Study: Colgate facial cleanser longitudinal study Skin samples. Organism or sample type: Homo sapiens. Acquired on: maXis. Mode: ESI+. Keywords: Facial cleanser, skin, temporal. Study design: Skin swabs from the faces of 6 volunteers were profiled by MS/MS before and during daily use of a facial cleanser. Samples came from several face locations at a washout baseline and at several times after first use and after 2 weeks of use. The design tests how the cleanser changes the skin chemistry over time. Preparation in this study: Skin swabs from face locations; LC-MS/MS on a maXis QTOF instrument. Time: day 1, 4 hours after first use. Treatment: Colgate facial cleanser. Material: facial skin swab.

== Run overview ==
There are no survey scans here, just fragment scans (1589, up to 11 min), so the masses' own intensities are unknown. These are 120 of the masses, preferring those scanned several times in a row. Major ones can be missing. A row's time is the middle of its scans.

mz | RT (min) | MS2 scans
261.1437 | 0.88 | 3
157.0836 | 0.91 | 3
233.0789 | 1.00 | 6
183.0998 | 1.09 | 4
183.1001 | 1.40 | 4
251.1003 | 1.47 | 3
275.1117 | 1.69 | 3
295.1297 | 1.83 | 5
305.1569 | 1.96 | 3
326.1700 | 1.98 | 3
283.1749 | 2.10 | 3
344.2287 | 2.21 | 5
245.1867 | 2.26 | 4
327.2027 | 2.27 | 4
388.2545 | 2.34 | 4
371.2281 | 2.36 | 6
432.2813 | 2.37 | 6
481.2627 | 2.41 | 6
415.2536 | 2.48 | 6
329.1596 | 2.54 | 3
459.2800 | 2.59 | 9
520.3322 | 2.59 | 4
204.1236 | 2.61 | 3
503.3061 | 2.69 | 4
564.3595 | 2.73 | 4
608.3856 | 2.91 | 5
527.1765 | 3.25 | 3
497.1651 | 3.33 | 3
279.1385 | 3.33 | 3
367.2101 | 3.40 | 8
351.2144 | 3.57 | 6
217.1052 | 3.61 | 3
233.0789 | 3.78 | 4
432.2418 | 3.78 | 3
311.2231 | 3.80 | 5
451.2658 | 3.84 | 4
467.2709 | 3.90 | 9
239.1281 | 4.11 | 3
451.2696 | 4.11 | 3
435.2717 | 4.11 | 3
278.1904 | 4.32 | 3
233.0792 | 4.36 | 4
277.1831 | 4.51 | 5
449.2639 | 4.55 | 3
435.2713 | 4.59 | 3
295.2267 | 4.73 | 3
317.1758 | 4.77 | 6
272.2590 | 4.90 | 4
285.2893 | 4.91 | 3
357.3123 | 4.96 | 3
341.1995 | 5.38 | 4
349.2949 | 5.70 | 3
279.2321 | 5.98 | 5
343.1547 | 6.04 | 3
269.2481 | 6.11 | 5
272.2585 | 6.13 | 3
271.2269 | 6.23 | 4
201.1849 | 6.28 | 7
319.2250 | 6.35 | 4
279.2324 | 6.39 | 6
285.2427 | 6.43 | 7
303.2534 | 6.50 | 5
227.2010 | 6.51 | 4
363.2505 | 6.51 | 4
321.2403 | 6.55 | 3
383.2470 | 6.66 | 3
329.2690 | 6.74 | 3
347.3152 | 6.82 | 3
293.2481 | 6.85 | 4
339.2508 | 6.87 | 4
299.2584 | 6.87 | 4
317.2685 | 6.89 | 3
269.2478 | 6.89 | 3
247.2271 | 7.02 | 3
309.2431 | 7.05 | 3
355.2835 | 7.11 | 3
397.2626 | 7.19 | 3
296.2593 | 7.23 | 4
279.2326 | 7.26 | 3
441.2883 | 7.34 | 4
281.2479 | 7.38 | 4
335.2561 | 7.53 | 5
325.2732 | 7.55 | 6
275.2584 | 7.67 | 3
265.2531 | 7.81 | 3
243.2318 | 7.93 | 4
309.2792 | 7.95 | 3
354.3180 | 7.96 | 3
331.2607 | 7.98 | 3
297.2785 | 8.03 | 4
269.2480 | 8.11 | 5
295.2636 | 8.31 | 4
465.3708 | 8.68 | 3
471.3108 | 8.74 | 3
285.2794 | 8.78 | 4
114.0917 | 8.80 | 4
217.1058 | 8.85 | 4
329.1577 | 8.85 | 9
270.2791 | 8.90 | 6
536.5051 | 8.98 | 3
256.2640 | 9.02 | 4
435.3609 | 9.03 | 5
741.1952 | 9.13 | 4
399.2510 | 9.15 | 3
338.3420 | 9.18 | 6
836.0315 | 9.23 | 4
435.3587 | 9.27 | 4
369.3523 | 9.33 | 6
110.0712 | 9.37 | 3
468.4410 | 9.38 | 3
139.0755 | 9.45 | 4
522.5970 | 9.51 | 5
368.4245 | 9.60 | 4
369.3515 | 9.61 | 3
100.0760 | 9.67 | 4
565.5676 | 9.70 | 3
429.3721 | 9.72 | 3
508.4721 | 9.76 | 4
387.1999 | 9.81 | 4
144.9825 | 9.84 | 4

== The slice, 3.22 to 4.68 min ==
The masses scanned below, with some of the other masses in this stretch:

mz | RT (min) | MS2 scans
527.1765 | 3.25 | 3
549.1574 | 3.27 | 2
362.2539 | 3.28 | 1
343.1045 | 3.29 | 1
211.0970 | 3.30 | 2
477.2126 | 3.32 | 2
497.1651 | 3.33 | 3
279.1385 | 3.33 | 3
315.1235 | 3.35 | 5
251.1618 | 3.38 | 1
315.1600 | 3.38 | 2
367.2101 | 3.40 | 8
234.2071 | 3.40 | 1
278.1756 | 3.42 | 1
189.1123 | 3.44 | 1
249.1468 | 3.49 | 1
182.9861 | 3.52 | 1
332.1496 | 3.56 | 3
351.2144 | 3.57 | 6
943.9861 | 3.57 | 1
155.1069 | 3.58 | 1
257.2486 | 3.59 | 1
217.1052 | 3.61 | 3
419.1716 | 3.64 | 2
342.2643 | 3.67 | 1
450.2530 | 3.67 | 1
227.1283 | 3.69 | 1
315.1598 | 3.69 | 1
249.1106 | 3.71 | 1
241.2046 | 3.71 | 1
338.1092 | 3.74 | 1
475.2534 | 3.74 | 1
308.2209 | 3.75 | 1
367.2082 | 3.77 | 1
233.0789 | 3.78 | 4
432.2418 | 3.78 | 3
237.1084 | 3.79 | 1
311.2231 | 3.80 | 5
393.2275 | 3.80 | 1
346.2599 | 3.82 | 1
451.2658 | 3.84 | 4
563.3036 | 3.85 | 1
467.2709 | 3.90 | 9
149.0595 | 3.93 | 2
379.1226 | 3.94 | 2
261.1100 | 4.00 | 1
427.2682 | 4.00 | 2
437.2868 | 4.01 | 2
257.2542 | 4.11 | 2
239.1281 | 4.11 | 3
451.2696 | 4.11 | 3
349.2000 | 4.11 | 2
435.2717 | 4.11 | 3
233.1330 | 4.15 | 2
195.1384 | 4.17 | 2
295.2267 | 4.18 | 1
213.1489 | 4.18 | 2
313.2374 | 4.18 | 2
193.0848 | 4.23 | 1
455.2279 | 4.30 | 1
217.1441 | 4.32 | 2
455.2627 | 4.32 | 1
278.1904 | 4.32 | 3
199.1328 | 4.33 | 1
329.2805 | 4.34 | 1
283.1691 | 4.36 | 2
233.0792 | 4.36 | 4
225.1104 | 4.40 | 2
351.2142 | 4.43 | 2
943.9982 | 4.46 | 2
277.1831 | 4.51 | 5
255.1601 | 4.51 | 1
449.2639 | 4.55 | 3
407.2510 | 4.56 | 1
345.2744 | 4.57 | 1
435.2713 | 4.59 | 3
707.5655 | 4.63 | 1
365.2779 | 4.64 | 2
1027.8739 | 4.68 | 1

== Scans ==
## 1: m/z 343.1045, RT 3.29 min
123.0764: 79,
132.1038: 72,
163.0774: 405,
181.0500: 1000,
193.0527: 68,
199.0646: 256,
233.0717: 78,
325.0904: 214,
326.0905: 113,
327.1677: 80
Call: Tentative composition C15H19O9+. A better scan would help confirm this.
Annotated peaks: 325.0904 C15H17O8+ loss of H2O; 181.0500 C9H9O4+

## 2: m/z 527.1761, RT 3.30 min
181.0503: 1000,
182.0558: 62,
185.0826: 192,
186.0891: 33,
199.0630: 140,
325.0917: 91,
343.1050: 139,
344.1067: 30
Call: Tentatively COc1cc(C(=O)OCC2OC(Oc3cc(OC)c(OC)c(OC)c3)C(O)C(O)C2O)cc(OC)c1O or a related isomer (C24H30O13, [M+H]+). Class: Tannins.
Annotated peaks: 325.0917 C15H17O8+; 181.0503 C9H9O4+
Ranked candidates for C24H30O13 [M+H]+: COc1cc(C(=O)OCC2OC(Oc3cc(OC)c(OC)c(OC)c3)C(O)C(O)C2O)cc(OC)c1O (12%); COc1cc(OC)c(OC2OC(COC(=O)c3cc(OC)c(O)c(OC)c3)C(O)C(O)C2O)c(OC)c1 (in silico) (4%); something else (84%)

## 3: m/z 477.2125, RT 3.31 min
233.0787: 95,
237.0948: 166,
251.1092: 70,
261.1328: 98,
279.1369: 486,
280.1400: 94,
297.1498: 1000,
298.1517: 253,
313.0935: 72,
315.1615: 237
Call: Ion C25H33O9+, likely [M+H]+ of C25H32O9; structure open.
Annotated peaks: 313.0935 C14H17O8+; 297.1498 C19H21O3+; 279.1369 C19H19O2+; 261.1328 C12H21O6+; 237.0948 C9H17O7+; 233.0787 C13H13O4+

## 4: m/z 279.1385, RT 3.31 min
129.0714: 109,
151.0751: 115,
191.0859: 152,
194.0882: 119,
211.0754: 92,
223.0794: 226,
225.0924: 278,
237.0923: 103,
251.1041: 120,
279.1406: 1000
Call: Mass differences fit C3H6 to 237.0923, C5H8 to 211.0754.

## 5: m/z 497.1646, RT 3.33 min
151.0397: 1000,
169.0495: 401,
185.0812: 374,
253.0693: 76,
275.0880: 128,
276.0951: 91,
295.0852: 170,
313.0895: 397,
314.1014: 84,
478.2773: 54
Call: Ion C23H29O12+, likely [M+H]+ of C23H28O12; structure open. Class: Tannins.
Annotated peaks: 313.0895 C14H17O8+; 253.0693 C12H13O6+; 185.0812 C9H13O4+; 169.0495 C8H9O4+; 151.0397 C8H7O3+
Ranked candidates for C23H28O12 [M+H]+: COc1cc(C(=O)OCC2OC(Oc3cc(OC)c(OC)c(OC)c3)C(O)C(O)C2O)ccc1O (44%); something else (56%)

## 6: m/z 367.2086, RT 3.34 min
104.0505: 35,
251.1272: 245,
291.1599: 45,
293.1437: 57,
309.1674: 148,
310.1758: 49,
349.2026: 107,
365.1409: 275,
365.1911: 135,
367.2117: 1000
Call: Tentative composition C18H32NaO6+. A better scan would help confirm this.

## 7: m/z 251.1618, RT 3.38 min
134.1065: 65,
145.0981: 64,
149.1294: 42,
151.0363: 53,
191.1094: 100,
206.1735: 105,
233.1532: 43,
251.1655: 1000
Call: Tentative composition C15H23O3+. A better scan would help confirm this.

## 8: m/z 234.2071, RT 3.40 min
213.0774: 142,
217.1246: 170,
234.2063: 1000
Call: Tentative composition C12H28NO3+. A better scan would help confirm this.

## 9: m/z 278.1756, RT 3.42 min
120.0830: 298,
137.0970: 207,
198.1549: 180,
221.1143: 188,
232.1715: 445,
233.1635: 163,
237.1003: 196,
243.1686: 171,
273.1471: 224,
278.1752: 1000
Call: Tentative composition C16H24NO3+. A better scan would help confirm this. Some main peaks are unassigned, so the spectrum may be mixed.

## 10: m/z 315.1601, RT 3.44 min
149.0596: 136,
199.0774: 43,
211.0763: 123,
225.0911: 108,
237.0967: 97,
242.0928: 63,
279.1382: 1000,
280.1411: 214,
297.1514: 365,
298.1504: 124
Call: Tentative composition C19H23O4+.
Annotated peaks: 279.1382 C19H19O2+ loss of 2 H2O; 225.0911 C15H13O2+ loss of C4H10O2; 211.0763 C14H11O2+; 149.0596 C9H9O2+

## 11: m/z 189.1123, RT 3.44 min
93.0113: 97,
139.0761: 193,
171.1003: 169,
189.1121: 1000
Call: Ion C9H17O4+, likely [M+H]+ of C9H16O4; structure open.
Annotated peaks: 189.1121 precursor; 171.1003 C9H15O3+ loss of H2O; 139.0761 C8H11O2+
Ranked candidates for C9H16O4 [M+H]+: Suberic acid monomethyl ester, COC(=O)CCCCCCC(=O)O (37%); 6-methoxy-3,4-dimethyl-6-oxohexanoic acid, COC(=O)CC(C)C(C)CC(=O)O (9%); something else (54%)

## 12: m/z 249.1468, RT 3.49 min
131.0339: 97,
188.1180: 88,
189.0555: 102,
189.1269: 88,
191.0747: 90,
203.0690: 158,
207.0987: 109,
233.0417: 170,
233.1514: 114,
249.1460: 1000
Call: The ion is C13H22NaO3+. A better scan would help confirm this.

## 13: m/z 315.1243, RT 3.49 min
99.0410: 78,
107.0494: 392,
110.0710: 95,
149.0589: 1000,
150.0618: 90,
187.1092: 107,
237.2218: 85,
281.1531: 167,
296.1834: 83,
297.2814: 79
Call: Ion C18H19O5+, likely [M+H]+ of C18H18O5; structure open. A better scan would help confirm this.
Annotated peaks: 149.0589 C9H9O2+; 107.0494 C7H7O+
Ranked candidates for C18H18O5 [M+H]+: Diethylene glycol dibenzoate, O=C(OCCOCCOC(=O)c1ccccc1)c1ccccc1 (14%); COc1ccc2c(c1)OC1c3cc(OC)c(OC)cc3OCC21 (5%); something else (81%)

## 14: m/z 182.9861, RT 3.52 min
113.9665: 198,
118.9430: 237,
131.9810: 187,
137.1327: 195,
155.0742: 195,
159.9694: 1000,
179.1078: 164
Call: Likely inorganic or metal-containing ion. A better scan would help confirm this.

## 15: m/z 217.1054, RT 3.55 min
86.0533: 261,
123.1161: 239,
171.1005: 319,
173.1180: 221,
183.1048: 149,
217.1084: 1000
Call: Tentative composition C10H17O5+. A better scan would help confirm this.
Annotated peaks: 217.1084 precursor; 173.1180 C9H17O3+ loss of CO2; 171.1005 C9H15O3+ loss of CH2O2
Ranked candidates for C10H16O5 [M+H]+: 5-oxodecanedioic acid, O=C(O)CCCCC(=O)CCCC(=O)O (10%); something else (90%)

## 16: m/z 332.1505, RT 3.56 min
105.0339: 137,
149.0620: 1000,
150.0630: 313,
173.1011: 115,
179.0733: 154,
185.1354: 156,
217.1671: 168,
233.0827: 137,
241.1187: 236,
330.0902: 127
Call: Tentative composition C18H22NO5+. A better scan would help confirm this. Some main peaks are unassigned, so the spectrum may be mixed.

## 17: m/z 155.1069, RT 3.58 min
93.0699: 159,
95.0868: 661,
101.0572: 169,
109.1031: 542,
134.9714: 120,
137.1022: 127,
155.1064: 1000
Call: The ion is C9H15O2+. A better scan would help confirm this.

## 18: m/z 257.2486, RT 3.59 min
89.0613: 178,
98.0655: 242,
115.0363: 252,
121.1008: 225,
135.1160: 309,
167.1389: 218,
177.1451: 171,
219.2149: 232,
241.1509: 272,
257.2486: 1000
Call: Tentative composition C16H33O2+. A better scan would help confirm this.

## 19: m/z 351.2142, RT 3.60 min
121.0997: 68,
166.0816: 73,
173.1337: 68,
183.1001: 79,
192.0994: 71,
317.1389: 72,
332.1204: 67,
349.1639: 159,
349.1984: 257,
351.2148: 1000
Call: The ion is C20H31O5+. A better scan would help confirm this.

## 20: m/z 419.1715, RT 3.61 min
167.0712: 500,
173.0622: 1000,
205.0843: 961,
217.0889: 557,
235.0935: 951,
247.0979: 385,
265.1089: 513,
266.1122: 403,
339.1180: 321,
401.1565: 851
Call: Tentative composition C22H27O8+. Some main peaks are unassigned, so the spectrum may be mixed.

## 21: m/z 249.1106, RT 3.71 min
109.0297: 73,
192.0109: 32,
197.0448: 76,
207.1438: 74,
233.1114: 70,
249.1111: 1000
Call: Tentative composition C12H18NaO4+. A better scan would help confirm this.

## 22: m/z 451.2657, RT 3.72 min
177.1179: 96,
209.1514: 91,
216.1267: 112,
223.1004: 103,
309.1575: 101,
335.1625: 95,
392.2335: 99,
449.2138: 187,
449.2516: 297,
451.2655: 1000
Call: No confident match or formula.

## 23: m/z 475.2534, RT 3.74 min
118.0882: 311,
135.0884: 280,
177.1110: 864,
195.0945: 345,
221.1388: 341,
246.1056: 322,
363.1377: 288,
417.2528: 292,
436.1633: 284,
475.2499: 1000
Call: Tentative composition C21H40NaO10+. Another ion of the same compound would help confirm this.

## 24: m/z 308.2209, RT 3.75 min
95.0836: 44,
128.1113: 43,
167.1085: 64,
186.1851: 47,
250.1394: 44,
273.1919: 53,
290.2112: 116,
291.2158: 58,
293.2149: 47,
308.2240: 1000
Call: Tentative composition C18H30NO3+.

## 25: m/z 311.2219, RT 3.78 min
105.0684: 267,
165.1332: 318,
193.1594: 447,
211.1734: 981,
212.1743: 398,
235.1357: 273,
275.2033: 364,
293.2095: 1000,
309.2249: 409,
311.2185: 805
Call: Ion C18H31O4+, likely [M+H]+ of C18H30O4; structure open. Some main peaks are unassigned, so the spectrum may be mixed.

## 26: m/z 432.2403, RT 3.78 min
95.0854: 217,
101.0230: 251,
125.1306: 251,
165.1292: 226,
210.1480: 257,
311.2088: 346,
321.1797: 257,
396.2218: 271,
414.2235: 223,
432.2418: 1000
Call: Mass differences fit 2 H2O to 396.2218. Low-mass fragments fit 101.0230 C4H5O3+, 95.0854 C7H11+.

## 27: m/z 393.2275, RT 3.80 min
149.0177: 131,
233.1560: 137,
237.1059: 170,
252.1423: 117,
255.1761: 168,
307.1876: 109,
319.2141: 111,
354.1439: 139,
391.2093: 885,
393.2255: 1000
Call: Tentative composition C20H34NaO6+. A better scan would help confirm this.

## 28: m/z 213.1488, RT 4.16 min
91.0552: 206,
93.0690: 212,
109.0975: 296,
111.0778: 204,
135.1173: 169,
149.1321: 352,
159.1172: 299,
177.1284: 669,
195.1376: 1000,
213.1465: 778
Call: The ion is C12H21O3+.
Annotated peaks: 213.1465 precursor; 195.1376 C12H19O2+ loss of H2O; 177.1284 C12H17O+ loss of 2 H2O; 159.1172 C12H15+ loss of 3 H2O; 149.1321 C11H17+ loss of CH2O2 + H2O; 135.1173 C10H15+ loss of C2H6O3; 93.0690 C7H9+; 91.0552 C7H7+

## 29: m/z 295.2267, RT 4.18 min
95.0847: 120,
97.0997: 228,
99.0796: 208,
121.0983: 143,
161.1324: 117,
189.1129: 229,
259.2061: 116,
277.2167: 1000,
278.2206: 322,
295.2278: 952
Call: The ion is C18H31O3+.
Annotated peaks: 295.2278 precursor; 277.2167 C18H29O2+ loss of H2O; 259.2061 C18H27O+ loss of 2 H2O; 161.1324 C12H17+; 99.0796 C6H11O+; 97.0997 C7H13+; 95.0847 C7H11+

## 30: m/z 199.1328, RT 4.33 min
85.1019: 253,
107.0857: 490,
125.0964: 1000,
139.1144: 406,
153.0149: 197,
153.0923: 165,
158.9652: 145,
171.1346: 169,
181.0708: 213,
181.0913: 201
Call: The ion is C11H19O3+.
Annotated peaks: 125.0964 C8H13O+ loss of C3H6O2; 107.0857 C8H11+ loss of C3H8O3; 85.1019 C6H13+

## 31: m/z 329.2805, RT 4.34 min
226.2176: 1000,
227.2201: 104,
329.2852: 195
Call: The ion is C18H37N2O3+.
Annotated peaks: 226.2176 C14H28NO+
Ranked candidates: carboxymethyl-[2-(dodecanoylamino)ethyl]-dimethylazanium, CCCCCCCCCCCC(=O)NCC[N+](C)(C)CC(=O)[O-] as [M+H]+ (25%); carboxymethyl-dimethyl-[3-(undecanoylamino)propyl]azanium, CCCCCCCCCCC(=O)NCCC[N+](C)(C)CC(=O)O as [M]+ (8%); something else (67%)

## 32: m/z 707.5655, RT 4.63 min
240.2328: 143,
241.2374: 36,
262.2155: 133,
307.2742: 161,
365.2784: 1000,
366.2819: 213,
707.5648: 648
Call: The ion is C38H76N4NaO6+.
Annotated peaks: 707.5648 precursor; 307.2742 C19H35N2O+; 240.2328 C15H30NO+

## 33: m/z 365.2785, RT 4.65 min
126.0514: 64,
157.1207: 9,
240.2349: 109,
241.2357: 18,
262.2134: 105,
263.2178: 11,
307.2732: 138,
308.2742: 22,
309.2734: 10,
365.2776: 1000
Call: Lauramidopropyl betaine, CCCCCCCCCCCC(=O)NCCC[N+](C)(C)CC(=O)[O-] or a close isomer (C19H38N2O3, [M+Na]+). Class: Carboxylic acids and derivatives.
Annotated peaks: 365.2776 precursor; 309.2734 C18H38NaO2+ loss of CN2O; 262.2134 C15H29NNaO+; 126.0514 C4H9NNaO2+

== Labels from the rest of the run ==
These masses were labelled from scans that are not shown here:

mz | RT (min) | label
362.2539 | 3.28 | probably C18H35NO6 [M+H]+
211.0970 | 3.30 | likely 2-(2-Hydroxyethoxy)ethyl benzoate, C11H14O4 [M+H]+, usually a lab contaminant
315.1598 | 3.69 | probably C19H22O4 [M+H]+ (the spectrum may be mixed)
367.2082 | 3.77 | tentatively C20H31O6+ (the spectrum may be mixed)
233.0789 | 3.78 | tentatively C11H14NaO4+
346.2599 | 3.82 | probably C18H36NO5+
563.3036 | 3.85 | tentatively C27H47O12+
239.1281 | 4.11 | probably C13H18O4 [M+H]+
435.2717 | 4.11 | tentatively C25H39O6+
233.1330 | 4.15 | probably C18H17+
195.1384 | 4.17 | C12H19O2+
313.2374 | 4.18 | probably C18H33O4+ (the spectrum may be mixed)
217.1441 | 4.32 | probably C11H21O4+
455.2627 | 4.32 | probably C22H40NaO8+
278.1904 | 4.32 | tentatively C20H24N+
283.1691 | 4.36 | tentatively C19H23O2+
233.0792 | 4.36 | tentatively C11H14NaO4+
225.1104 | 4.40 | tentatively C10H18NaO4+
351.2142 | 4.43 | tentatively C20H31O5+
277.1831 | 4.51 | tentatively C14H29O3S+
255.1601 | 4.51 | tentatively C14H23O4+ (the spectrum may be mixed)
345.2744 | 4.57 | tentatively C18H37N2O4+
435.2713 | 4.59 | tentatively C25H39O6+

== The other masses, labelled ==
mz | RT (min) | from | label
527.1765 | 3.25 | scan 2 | tentatively COc1cc(C(=O)OCC2OC(Oc3cc(OC)c(OC)c(OC)c3)C(O)C(O)C2O)cc(OC)c1O or an isomer, C24H30O13 [M+H]+
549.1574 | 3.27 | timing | probably [M+Na]+ of the molecule that gives 527.1765 (C24H30O13)
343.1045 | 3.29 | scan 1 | tentatively C15H19O9+
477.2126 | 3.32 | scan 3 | probably C25H32O9 [M+H]+
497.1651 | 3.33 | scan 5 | probably C23H28O12 [M+H]+
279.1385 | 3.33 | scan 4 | unknown
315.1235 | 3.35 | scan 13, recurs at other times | probably C18H18O5 [M+H]+ (perhaps background, or a peak's tail)
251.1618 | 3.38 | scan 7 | tentatively C15H23O3+
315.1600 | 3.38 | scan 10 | tentatively C19H23O4+
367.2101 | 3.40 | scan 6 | tentatively C18H32NaO6+
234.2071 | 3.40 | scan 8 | tentatively C12H28NO3+
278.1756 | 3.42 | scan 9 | tentatively C16H24NO3+ (the spectrum may be mixed)
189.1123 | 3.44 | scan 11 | probably C9H16O4 [M+H]+
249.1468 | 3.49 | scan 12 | probably C13H22NaO3+
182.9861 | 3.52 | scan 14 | probably an inorganic or metal-containing ion
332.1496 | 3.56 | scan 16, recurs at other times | tentatively C18H22NO5+ (the spectrum may be mixed) (perhaps background, or a peak's tail)
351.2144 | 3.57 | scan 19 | probably C20H31O5+
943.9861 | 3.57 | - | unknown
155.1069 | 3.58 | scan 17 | probably C9H15O2+
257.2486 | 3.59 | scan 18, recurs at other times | tentatively C16H33O2+ (perhaps background, or a peak's tail)
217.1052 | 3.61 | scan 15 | tentatively C10H17O5+
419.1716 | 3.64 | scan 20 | tentatively C22H27O8+ (the spectrum may be mixed)
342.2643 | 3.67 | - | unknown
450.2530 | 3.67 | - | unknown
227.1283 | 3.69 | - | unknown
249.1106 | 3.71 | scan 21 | tentatively C12H18NaO4+
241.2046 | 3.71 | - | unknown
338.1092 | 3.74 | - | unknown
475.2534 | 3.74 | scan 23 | tentatively C21H40NaO10+
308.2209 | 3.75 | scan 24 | tentatively C18H30NO3+
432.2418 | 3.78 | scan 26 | unknown
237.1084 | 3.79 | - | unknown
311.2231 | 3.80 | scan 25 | probably C18H30O4 [M+H]+ (the spectrum may be mixed)
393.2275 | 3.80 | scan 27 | tentatively C20H34NaO6+
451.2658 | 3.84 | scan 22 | unknown
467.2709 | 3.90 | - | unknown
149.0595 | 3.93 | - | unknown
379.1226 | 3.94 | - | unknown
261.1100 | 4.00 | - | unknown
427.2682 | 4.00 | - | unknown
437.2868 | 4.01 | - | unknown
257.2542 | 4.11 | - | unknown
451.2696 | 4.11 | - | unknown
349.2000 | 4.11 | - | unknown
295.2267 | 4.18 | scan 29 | C18H31O3+
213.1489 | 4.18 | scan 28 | C12H21O3+
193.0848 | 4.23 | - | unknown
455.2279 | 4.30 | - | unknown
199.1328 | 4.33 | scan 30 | C11H19O3+
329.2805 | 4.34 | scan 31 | C18H37N2O3+
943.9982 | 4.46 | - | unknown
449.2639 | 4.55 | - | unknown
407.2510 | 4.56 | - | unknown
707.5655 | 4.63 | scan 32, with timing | probably [2M+Na]+ of the molecule that gives 365.2779 (Lauramidopropyl betaine or an isomer), usually a lab contaminant
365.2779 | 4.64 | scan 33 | Lauramidopropyl betaine or an isomer, C19H38N2O3 [M+Na]+, usually a lab contaminant
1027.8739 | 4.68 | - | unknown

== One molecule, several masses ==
- At 3.25 min, 2 masses probably come from one molecule, tentatively COc1cc(C(=O)OCC2OC(Oc3cc(OC)c(OC)c(OC)c3)C(O)C(O)C2O)cc(OC)c1O or an isomer (C24H30O13): 527.1765 [M+H]+ and 549.1574 [M+Na]+.
- At 4.64 min, 2 masses probably come from one molecule, Lauramidopropyl betaine or an isomer (C19H38N2O3), usually a lab contaminant: 365.2779 [M+Na]+ and 707.5655 [2M+Na]+.